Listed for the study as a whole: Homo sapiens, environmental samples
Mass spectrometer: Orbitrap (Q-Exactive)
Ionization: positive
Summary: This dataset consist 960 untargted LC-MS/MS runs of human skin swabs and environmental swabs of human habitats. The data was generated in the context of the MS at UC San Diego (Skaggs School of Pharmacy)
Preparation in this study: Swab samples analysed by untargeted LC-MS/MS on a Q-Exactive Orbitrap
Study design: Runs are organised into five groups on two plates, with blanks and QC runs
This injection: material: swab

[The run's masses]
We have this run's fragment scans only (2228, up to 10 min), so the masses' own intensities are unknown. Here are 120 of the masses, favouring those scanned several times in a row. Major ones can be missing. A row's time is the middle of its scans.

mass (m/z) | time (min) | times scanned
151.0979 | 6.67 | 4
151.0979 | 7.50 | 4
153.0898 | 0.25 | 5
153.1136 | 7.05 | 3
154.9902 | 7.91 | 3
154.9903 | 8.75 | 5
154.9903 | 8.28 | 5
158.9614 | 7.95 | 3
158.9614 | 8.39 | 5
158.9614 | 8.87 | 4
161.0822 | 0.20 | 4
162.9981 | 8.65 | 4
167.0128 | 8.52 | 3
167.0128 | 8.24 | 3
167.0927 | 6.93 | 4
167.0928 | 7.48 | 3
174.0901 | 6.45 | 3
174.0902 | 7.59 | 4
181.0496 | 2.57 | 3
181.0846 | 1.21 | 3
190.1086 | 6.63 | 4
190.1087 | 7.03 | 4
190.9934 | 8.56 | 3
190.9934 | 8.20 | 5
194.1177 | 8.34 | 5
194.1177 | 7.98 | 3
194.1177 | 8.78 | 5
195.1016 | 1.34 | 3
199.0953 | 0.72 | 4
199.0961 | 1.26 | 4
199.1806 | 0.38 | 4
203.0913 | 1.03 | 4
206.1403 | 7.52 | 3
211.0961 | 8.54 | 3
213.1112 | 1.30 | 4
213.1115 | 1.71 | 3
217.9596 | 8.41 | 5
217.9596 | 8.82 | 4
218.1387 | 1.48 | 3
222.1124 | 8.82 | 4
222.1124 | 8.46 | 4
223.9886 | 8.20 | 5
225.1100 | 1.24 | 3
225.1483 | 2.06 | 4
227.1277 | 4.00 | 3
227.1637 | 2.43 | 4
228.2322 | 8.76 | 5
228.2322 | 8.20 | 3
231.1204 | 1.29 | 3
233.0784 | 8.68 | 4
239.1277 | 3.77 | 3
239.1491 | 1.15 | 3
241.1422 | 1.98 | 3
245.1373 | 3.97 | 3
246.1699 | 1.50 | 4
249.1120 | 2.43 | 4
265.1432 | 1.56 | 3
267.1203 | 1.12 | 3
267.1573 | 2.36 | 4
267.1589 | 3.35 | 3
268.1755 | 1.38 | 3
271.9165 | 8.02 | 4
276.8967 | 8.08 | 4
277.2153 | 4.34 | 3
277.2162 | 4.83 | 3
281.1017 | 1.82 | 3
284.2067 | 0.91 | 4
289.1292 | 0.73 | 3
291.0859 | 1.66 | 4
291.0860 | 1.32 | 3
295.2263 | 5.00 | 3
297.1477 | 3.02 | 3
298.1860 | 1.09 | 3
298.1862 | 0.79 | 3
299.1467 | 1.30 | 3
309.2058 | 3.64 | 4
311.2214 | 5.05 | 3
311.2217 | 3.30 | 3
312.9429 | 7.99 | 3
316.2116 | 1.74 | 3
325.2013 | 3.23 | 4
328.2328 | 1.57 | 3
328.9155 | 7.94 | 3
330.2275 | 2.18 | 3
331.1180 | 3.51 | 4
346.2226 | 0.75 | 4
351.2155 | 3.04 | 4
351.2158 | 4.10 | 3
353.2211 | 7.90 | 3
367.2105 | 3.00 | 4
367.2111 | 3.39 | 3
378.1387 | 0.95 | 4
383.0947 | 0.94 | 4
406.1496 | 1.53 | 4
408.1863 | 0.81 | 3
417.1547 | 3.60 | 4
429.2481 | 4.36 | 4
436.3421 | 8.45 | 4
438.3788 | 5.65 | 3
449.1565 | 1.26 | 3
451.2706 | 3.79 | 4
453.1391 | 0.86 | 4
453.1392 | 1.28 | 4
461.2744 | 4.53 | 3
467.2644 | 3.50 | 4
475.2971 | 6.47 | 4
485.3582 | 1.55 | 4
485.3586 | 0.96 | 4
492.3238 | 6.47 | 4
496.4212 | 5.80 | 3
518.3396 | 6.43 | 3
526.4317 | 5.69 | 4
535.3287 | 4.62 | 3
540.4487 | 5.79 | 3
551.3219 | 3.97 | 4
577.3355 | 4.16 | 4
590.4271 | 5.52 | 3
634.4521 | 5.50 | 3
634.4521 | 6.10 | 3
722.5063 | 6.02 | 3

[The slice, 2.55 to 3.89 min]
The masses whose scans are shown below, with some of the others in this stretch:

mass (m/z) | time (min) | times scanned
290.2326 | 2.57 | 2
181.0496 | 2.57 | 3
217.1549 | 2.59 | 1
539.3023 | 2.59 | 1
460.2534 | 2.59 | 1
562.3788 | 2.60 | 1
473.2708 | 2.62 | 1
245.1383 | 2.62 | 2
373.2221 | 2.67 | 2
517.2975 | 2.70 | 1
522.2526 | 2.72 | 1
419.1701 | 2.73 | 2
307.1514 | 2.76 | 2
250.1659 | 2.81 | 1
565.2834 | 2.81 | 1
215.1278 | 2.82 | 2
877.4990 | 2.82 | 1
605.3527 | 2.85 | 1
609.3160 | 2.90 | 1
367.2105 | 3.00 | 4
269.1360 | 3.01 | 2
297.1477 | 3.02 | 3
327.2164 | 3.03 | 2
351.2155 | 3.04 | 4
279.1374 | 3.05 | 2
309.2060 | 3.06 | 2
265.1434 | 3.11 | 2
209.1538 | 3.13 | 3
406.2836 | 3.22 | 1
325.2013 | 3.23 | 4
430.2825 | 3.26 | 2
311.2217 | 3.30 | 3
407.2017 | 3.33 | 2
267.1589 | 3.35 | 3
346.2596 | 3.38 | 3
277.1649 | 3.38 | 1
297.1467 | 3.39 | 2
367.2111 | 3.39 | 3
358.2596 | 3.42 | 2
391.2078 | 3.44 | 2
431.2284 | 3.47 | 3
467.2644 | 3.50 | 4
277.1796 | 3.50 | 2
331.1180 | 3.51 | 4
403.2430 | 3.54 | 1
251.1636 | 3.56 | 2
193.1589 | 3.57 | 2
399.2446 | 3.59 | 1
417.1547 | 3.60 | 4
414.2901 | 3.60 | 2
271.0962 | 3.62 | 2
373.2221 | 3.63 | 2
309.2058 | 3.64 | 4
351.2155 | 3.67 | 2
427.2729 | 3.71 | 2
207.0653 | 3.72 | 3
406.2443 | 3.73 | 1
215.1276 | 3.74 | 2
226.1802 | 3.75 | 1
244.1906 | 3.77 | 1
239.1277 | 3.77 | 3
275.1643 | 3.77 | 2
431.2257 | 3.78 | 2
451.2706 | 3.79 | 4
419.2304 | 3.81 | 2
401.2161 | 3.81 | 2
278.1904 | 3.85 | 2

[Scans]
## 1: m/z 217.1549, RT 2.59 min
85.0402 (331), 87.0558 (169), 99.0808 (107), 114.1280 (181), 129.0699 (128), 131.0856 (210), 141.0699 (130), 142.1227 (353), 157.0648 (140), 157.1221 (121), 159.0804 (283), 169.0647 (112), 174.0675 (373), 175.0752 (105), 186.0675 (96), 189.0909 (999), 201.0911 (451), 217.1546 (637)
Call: Best ion formula, uncertain: C10H21N2O3+. A better scan would help confirm this. Much of the strong signal is not assigned to this ion.

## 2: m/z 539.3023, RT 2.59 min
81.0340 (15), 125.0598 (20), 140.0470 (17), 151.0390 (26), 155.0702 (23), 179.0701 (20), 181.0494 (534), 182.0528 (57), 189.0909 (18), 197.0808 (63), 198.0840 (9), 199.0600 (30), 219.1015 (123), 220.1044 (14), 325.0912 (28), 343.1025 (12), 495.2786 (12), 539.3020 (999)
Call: [M+Na]+ of C23H48O12; best candidate, uncertain: COCCOCCOCCOCCOCCOCCOCCOCCOCCOCCOCCO. Class: Organooxygen compounds. Another ion of the same compound would help confirm this.
Annotated peaks: 151.0390 = C8H7O3+; 155.0702 = C8H11O3+; 181.0494 = C9H9O4+; 197.0808 = C10H13O4+; 199.0600 = C9H11O5+; 219.1015 = C13H15O3+; 539.3020 = C23H48NaO12+ precursor

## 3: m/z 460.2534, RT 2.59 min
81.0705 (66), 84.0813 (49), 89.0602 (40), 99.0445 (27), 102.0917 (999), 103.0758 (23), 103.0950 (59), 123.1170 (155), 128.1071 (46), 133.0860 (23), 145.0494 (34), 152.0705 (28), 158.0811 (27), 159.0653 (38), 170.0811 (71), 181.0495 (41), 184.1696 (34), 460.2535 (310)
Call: Best ion formula, uncertain: C22H38NO9+. A better scan would help confirm this.
Annotated peaks: 81.0705 = C6H9+; 84.0813 = C5H10N+; 102.0917 = C5H12NO+; 123.1170 = C9H15+; 128.1071 = C7H14NO+; 170.0811 = C8H12NO3+; 181.0495 = C9H9O4+; 460.2535 = C22H38NO9+ precursor
Ranked candidates for C22H37NO9 [M+H]+: 11% COC(=O)CCC(=O)OCCOC(=O)CCC(=O)OCCN1C(C)(C)CC(O)CC1(C)C (in silico); 89% other

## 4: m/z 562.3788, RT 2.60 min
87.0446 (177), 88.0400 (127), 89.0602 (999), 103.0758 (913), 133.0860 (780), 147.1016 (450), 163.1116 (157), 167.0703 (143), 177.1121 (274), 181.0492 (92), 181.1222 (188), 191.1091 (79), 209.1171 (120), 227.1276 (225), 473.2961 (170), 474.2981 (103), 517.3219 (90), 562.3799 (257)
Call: Best ion formula, uncertain: C25H56NO12+.
Annotated peaks: 87.0446 = C4H7O2+; 89.0602 = C4H9O2+; 103.0758 = C5H11O2+; 133.0860 = C6H13O3+; 147.1016 = C7H15O3+; 163.1116 = C11H15O+; 167.0703 = C9H11O3+; 177.1121 = C8H17O4+; 181.0492 = C9H9O4+; 181.1222 = C11H17O2+; 209.1171 = C12H17O3+; 227.1276 = C12H19O4+; 473.2961 = C21H45O11+; 517.3219 = C23H49O12+; 562.3799 = C25H56NO12+ precursor

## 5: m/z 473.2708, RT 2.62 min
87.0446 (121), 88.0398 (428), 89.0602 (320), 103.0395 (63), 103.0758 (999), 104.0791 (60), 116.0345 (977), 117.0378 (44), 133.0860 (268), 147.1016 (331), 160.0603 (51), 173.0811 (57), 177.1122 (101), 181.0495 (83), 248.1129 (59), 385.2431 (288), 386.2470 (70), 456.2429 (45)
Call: Best ion formula, uncertain: C20H37N6O7+. This spectrum alone may not be enough to confirm it.
Annotated peaks: 87.0446 = C4H7O2+; 88.0398 = C3H6NO2+; 89.0602 = C4H9O2+; 103.0395 = C4H7O3+; 103.0758 = C5H11O2+; 116.0345 = C4H6NO3+; 133.0860 = C6H13O3+; 147.1016 = C7H15O3+; 160.0603 = C6H10NO4+; 173.0811 = C8H13O4+; 177.1122 = C8H17O4+; 181.0495 = C9H9O4+; 248.1129 = C10H18NO6+; 385.2431 = C18H33N4O5+

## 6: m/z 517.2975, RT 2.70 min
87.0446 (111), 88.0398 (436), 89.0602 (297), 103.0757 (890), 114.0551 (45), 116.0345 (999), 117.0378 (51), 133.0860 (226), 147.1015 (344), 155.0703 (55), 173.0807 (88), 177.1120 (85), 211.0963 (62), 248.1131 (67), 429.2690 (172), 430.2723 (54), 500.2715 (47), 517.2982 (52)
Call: Best ion formula, uncertain: C22H41N6O8+. This spectrum alone may not be enough to confirm it.
Annotated peaks: 87.0446 = C4H7O2+; 88.0398 = C3H6NO2+; 89.0602 = C4H9O2+; 103.0757 = C5H11O2+; 114.0551 = C5H8NO2+; 116.0345 = C4H6NO3+; 133.0860 = C6H13O3+; 147.1015 = C7H15O3+; 155.0703 = C8H11O3+; 173.0807 = C8H13O4+; 177.1120 = C8H17O4+; 211.0963 = C11H15O4+; 248.1131 = C10H18NO6+; 500.2715 = C22H38N5O8+; 517.2982 = C22H41N6O8+ precursor

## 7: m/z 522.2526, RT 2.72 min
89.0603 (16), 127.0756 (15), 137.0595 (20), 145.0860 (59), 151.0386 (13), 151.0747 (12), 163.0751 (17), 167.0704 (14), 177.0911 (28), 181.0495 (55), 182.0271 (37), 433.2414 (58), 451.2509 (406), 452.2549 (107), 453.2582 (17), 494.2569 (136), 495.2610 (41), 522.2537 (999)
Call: Neutral losses: CO to 494.2569. Small ions: 145.0860 C7H13O3+.

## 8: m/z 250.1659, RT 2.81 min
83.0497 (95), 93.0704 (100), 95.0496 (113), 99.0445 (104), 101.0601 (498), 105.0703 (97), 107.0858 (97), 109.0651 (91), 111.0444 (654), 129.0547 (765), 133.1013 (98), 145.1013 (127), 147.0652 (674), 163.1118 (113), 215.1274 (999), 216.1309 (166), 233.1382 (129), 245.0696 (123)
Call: [M+NH4]+ of C11H20O5; best candidate, uncertain: neopentyl glycol adipate, CC(C)(CO)COC(=O)CCCCC(=O)O. Class: Hydroxy acids and derivatives.
Annotated peaks: 83.0497 = C5H7O+; 93.0704 = C7H9+; 95.0496 = C6H7O+; 99.0445 = C5H7O2+; 101.0601 = C5H9O2+; 105.0703 = C8H9+; 107.0858 = C8H11+; 109.0651 = C7H9O+; 111.0444 = C6H7O2+; 129.0547 = C6H9O3+; 133.1013 = C10H13+; 147.0652 = C6H11O4+; 215.1274 = C11H19O4+; 233.1382 = C11H21O5+
Ranked candidates for C11H20O5 [M+NH4]+: 59% neopentyl glycol adipate, CC(C)(CO)COC(=O)CCCCC(=O)O; 4% 6-(2-hydroxypentoxy)-6-oxohexanoic acid, CCCC(O)COC(=O)CCCCC(=O)O; 4% 6-(3-hydroxypentoxy)-6-oxohexanoic acid, CCC(O)CCOC(=O)CCCCC(=O)O; 3% 6-(5-hydroxypentoxy)-6-oxohexanoic acid, O=C(O)CCCCC(=O)OCCCCCO; 30% other

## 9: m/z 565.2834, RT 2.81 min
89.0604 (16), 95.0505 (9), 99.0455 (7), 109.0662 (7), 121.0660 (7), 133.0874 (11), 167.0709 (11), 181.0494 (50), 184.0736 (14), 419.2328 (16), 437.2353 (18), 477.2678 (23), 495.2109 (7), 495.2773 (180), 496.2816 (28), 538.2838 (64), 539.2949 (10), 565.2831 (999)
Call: Likely formula C24H46O13 ([M+Na]+, ion C24H46NaO13+). Another ion of the same compound would help confirm this.
Annotated peaks: 89.0604 = C4H9O2+; 167.0709 = C9H11O3+; 181.0494 = C9H9O4+; 437.2353 = C18H38NaO10+; 495.2773 = C21H44NaO11+; 565.2831 = C24H46NaO13+ precursor

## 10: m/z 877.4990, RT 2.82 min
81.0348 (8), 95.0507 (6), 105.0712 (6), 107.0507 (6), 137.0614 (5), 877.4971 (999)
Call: Best ion formula, uncertain: C38H78NaO20+. Another ion of the same compound would help confirm this.

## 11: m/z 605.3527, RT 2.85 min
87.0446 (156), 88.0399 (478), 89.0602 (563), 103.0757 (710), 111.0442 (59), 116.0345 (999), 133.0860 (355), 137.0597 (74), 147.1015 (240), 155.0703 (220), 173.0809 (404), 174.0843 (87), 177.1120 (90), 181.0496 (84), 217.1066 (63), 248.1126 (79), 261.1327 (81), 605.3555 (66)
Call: Small ions: 133.0860 C6H13O3+, 116.0345 C4H6NO3+, 111.0442 C6H7O2+, 103.0757 C5H11O2+, 89.0602 C4H9O2+, 88.0399 C3H6NO2+, 87.0446 C4H7O2+. Commonly read as 133.0860 (polyethylene glycol unit), 89.0602 (polyethylene glycol unit), though other structures fit.

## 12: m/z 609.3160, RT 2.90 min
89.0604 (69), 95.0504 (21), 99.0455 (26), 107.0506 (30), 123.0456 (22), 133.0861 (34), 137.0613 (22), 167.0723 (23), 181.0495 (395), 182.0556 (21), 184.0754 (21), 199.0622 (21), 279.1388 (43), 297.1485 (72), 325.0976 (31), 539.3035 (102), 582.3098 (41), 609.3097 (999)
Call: Small ions: 133.0861 C6H13O3+, 89.0604 C4H9O2+. Commonly read as 89.0604 (polyethylene glycol unit), though other structures fit.

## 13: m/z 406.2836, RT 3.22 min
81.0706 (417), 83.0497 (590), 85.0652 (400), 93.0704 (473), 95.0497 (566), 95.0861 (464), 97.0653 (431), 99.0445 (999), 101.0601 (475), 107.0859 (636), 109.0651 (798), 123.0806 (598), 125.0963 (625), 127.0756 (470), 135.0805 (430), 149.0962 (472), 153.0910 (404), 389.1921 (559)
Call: Small ions: 127.0756 C7H11O2+, 109.0651 C7H9O+, 107.0859 C8H11+, 101.0601 C5H9O2+, 99.0445 C5H7O2+, 97.0653 C6H9O+, 95.0861 C7H11+, 95.0497 C6H7O+, 93.0704 C7H9+, 85.0652 C5H9O+, 83.0497 C5H7O+, 81.0706 C6H9+.

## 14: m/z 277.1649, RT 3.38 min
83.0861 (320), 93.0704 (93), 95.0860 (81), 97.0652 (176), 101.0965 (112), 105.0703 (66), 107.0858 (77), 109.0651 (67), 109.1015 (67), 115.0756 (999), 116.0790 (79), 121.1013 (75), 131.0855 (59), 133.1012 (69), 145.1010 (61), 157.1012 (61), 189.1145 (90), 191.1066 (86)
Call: Likely formula C13H24O6 ([M+H]+, ion C13H25O6+).
Annotated peaks: 83.0861 = C6H11+; 93.0704 = C7H9+; 95.0860 = C7H11+; 97.0652 = C6H9O+; 101.0965 = C6H13O+; 105.0703 = C8H9+; 107.0858 = C8H11+; 109.0651 = C7H9O+; 109.1015 = C8H13+; 115.0756 = C6H11O2+; 131.0855 = C10H11+; 133.1012 = C10H13+; 145.1010 = C11H13+; 157.1012 = C12H13+; 191.1066 = C12H15O2+

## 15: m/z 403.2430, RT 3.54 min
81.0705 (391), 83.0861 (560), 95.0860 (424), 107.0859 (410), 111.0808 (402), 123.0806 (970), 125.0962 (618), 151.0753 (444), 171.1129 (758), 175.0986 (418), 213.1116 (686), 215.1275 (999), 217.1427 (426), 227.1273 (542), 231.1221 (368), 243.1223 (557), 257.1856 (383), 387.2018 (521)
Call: Ranked ion formulas (unconfirmed): C19H35N2O7+ 0.39. Neutral losses: C6H10O4 to 257.1856. Small ions: 111.0808 C7H11O+, 107.0859 C8H11+, 95.0860 C7H11+, 83.0861 C6H11+, 81.0705 C6H9+.

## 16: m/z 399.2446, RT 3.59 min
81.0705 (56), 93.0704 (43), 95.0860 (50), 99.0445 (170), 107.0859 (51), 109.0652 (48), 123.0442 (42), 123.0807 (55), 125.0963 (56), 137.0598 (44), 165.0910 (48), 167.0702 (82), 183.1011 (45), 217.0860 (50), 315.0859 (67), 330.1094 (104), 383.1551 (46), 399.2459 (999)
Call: Small ions: 123.0442 C7H7O2+, 109.0652 C7H9O+, 107.0859 C8H11+, 99.0445 C5H7O2+, 95.0860 C7H11+, 93.0704 C7H9+, 81.0705 C6H9+.

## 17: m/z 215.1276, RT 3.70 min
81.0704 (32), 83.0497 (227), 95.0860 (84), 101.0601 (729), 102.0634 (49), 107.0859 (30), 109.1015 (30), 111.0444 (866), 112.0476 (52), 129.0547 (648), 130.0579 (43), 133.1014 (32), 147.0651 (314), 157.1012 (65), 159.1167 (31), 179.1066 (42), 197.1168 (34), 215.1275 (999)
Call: Ion formula C11H19O4+; adduct and structure open.
Annotated peaks: 83.0497 = C5H7O+; 95.0860 = C7H11+; 101.0601 = C5H9O2+; 111.0444 = C6H7O2+; 129.0547 = C6H9O3+; 147.0651 = C6H11O4+; 179.1066 = C11H15O2+; 215.1275 = C11H19O4+ precursor

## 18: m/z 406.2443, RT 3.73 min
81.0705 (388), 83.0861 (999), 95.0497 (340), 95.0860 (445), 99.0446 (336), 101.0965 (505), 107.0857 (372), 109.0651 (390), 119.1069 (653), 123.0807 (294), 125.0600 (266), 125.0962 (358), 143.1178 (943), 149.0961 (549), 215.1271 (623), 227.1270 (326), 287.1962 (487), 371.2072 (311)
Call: Likely formula C19H32O8 ([M+NH4]+, ion C19H36NO8+). A better scan would help confirm this.
Annotated peaks: 81.0705 = C6H9+; 83.0861 = C6H11+; 95.0497 = C6H7O+; 95.0860 = C7H11+; 99.0446 = C5H7O2+; 101.0965 = C6H13O+; 107.0857 = C8H11+; 109.0651 = C7H9O+; 119.1069 = C6H15O2+; 125.0600 = C7H9O2+; 215.1271 = C11H19O4+; 227.1270 = C12H19O4+; 371.2072 = C19H31O7+

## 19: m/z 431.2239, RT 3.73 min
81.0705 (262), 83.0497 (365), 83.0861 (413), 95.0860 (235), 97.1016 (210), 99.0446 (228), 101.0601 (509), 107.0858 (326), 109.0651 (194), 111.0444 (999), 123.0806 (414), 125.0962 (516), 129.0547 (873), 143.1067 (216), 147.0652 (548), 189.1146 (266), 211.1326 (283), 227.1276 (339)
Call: Ranked ion formulas (unconfirmed): C25H35O4S+ 0.10. Small ions: 143.1067 C8H15O2+, 129.0547 C6H9O3+, 111.0444 C6H7O2+, 109.0651 C7H9O+, 107.0858 C8H11+, 101.0601 C5H9O2+, 99.0446 C5H7O2+, 97.1016 C7H13+, 95.0860 C7H11+, 83.0861 C6H11+, 83.0497 C5H7O+, 81.0705 C6H9+.

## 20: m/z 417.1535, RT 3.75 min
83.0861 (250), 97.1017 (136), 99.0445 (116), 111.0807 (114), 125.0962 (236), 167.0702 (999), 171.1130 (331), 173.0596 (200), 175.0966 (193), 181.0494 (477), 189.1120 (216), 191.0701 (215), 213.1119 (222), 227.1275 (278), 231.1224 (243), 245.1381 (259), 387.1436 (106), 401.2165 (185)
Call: Ion formula C22H25O8+; adduct and structure open. Class: Furanoid lignans.
Annotated peaks: 83.0861 = C6H11+; 97.1017 = C7H13+; 99.0445 = C5H7O2+; 111.0807 = C7H11O+; 167.0702 = C9H11O3+; 173.0596 = C11H9O2+; 175.0966 = C8H15O4+; 181.0494 = C9H9O4+; 189.1120 = C9H17O4+; 191.0701 = C11H11O3+; 213.1119 = C11H17O4+; 227.1275 = C12H19O4+; 231.1224 = C11H19O5+; 387.1436 = C21H23O7+

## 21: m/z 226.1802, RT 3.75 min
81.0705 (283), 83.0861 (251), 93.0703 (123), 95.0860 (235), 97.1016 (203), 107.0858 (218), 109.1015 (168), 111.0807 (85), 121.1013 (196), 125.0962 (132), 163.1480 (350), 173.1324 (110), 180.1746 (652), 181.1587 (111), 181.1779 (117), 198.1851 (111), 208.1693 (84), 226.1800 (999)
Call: Level 3: related to the [M+H-H2O]+ ion of Brassylic acid, O=C(O)CCCCCCCCCCCC(=O)O, with +HN -O (-0.9840 Da). (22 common, 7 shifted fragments) That gives C13H24NO2+. The link is tentative.
Annotated peaks: 81.0705 = C6H9+; 83.0861 = C6H11+; 93.0703 = C7H9+; 95.0860 = C7H11+; 97.1016 = C7H13+; 107.0858 = C8H11+; 109.1015 = C8H13+; 111.0807 = C7H11O+; 163.1480 = C12H19+; 173.1324 = C13H17+; 180.1746 = C12H22N+; 181.1587 = C12H21O+; 208.1693 = C13H22NO+; 226.1800 = C13H24NO2+ precursor

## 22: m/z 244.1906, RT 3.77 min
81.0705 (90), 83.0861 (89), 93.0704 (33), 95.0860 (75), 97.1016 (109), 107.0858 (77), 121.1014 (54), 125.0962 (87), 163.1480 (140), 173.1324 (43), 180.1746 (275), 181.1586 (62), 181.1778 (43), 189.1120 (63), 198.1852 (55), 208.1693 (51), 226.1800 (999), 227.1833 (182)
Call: Likely formula C13H25NO3 ([M+H]+, ion C13H26NO3+). Class: Fatty Acyls.
Annotated peaks: 81.0705 = C6H9+; 83.0861 = C6H11+; 95.0860 = C7H11+; 97.1016 = C7H13+; 107.0858 = C8H11+; 163.1480 = C12H19+; 173.1324 = C13H17+; 180.1746 = C12H22N+; 181.1586 = C12H21O+; 198.1852 = C12H24NO+; 208.1693 = C13H22NO+; 226.1800 = C13H24NO2+
Ranked candidates for C13H25NO3 [M+H]+: 21% 13-amino-13-oxotridecanoic acid, NC(=O)CCCCCCCCCCCC(=O)O (in silico); 79% other

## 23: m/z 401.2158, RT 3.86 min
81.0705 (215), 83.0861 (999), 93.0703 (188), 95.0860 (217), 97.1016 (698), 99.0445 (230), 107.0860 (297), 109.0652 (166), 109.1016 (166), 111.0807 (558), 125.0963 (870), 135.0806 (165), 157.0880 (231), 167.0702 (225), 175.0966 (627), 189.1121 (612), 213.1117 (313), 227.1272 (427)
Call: Ranked ion formulas (unconfirmed): C20H33O8+ 0.52. If right, neutral C20H32O8, [M+H]+. Assuming C20H33O8+: assigned product ions: 227.1272 C12H19O4+, 213.1117 C11H17O4+, 189.1121 C9H17O4+, 175.0966 C8H15O4+, 167.0702 C9H11O3+, 111.0807 C7H11O+, 109.1016 C8H13+, 109.0652 C7H9O+, 107.0860 C8H11+, 99.0445 C5H7O2+, 97.1016 C7H13+, 95.0860 C7H11+, 93.0703 C7H9+, 83.0861 C6H11+, 81.0705 C6H9+.

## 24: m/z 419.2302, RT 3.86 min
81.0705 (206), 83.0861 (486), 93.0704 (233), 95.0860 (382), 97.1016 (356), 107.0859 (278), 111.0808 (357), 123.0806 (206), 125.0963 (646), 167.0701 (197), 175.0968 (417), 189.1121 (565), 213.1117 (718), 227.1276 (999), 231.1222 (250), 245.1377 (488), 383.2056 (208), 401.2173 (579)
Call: Best ion formula, uncertain: C20H35O9+.
Annotated peaks: 81.0705 = C6H9+; 83.0861 = C6H11+; 93.0704 = C7H9+; 95.0860 = C7H11+; 97.1016 = C7H13+; 107.0859 = C8H11+; 111.0808 = C7H11O+; 167.0701 = C9H11O3+; 175.0968 = C8H15O4+; 189.1121 = C9H17O4+; 213.1117 = C11H17O4+; 227.1276 = C12H19O4+; 231.1222 = C11H19O5+; 245.1377 = C12H21O5+; 383.2056 = C20H31O7+; 401.2173 = C20H33O8+

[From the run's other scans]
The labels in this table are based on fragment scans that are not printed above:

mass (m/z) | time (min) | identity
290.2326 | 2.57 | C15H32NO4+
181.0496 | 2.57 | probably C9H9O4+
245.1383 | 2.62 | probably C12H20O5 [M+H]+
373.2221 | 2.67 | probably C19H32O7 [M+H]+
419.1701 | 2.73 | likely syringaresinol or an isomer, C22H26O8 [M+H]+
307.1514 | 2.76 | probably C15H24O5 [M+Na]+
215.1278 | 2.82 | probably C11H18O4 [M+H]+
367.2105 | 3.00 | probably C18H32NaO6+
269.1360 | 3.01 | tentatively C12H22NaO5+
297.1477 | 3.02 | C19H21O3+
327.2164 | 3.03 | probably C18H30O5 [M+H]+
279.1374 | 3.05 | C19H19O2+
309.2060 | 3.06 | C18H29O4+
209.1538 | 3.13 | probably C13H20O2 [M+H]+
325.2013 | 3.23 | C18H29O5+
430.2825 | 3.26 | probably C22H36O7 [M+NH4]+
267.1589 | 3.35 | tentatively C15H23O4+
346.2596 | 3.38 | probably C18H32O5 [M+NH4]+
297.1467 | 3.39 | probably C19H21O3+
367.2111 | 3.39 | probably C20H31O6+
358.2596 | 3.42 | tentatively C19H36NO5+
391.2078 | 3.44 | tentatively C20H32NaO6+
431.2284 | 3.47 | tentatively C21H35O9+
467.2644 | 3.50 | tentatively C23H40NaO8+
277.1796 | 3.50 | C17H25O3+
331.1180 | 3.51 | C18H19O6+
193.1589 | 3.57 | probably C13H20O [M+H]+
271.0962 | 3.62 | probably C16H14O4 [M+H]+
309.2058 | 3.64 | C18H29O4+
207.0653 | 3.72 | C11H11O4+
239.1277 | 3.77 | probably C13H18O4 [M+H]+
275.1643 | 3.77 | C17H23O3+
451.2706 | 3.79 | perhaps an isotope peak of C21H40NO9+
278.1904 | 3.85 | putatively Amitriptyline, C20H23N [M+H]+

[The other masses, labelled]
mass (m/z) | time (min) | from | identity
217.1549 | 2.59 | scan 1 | tentatively C10H21N2O3+ (the spectrum may be mixed)
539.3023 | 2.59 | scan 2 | tentatively COCCOCCOCCOCCOCCOCCOCCOCCOCCOCCOCCO, C23H48O12 [M+Na]+, usually a lab contaminant
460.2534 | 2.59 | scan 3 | tentatively C22H38NO9+
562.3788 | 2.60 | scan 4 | tentatively C25H56NO12+, in a PEG-type series, so probably a contaminant
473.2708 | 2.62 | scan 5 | tentatively C20H37N6O7+
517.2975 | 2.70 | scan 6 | tentatively C22H41N6O8+
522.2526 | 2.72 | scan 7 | unlabelled
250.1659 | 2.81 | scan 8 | tentatively neopentyl glycol adipate, C11H20O5 [M+NH4]+, usually a lab contaminant
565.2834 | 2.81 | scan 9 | probably C24H46O13 [M+Na]+
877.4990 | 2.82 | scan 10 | tentatively C38H78NaO20+
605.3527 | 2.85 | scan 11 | unlabelled
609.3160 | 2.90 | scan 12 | unlabelled
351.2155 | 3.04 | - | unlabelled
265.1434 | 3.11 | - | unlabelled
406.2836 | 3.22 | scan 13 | unlabelled
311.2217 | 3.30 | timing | probably [M+H-H2O]+ of the molecule that gives 346.2596 (C18H32O5)
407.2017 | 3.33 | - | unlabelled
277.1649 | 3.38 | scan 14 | probably C13H24O6 [M+H]+
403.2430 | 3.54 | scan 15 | unlabelled
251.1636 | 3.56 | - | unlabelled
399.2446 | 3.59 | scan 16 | unlabelled
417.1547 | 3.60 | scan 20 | C22H25O8+
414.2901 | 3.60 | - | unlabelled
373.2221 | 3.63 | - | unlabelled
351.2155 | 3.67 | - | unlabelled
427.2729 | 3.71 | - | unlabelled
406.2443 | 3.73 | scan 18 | probably C19H32O8 [M+NH4]+
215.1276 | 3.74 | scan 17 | C11H19O4+
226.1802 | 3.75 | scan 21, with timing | probably [M+H-H2O]+ of the molecule that gives 244.1906 (C13H25NO3)
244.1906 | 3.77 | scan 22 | probably C13H25NO3 [M+H]+
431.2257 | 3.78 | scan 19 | unlabelled
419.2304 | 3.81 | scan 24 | tentatively C20H35O9+
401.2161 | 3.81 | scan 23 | unlabelled

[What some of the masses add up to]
- At 3.38 min, 2 masses probably come from one molecule, C18H32O5: 346.2596 [M+NH4]+ and 311.2217 [M+H-H2O]+.
- At 3.77 min, 2 masses probably come from one molecule, C13H25NO3: 244.1906 [M+H]+ and 226.1802 [M+H-H2O]+.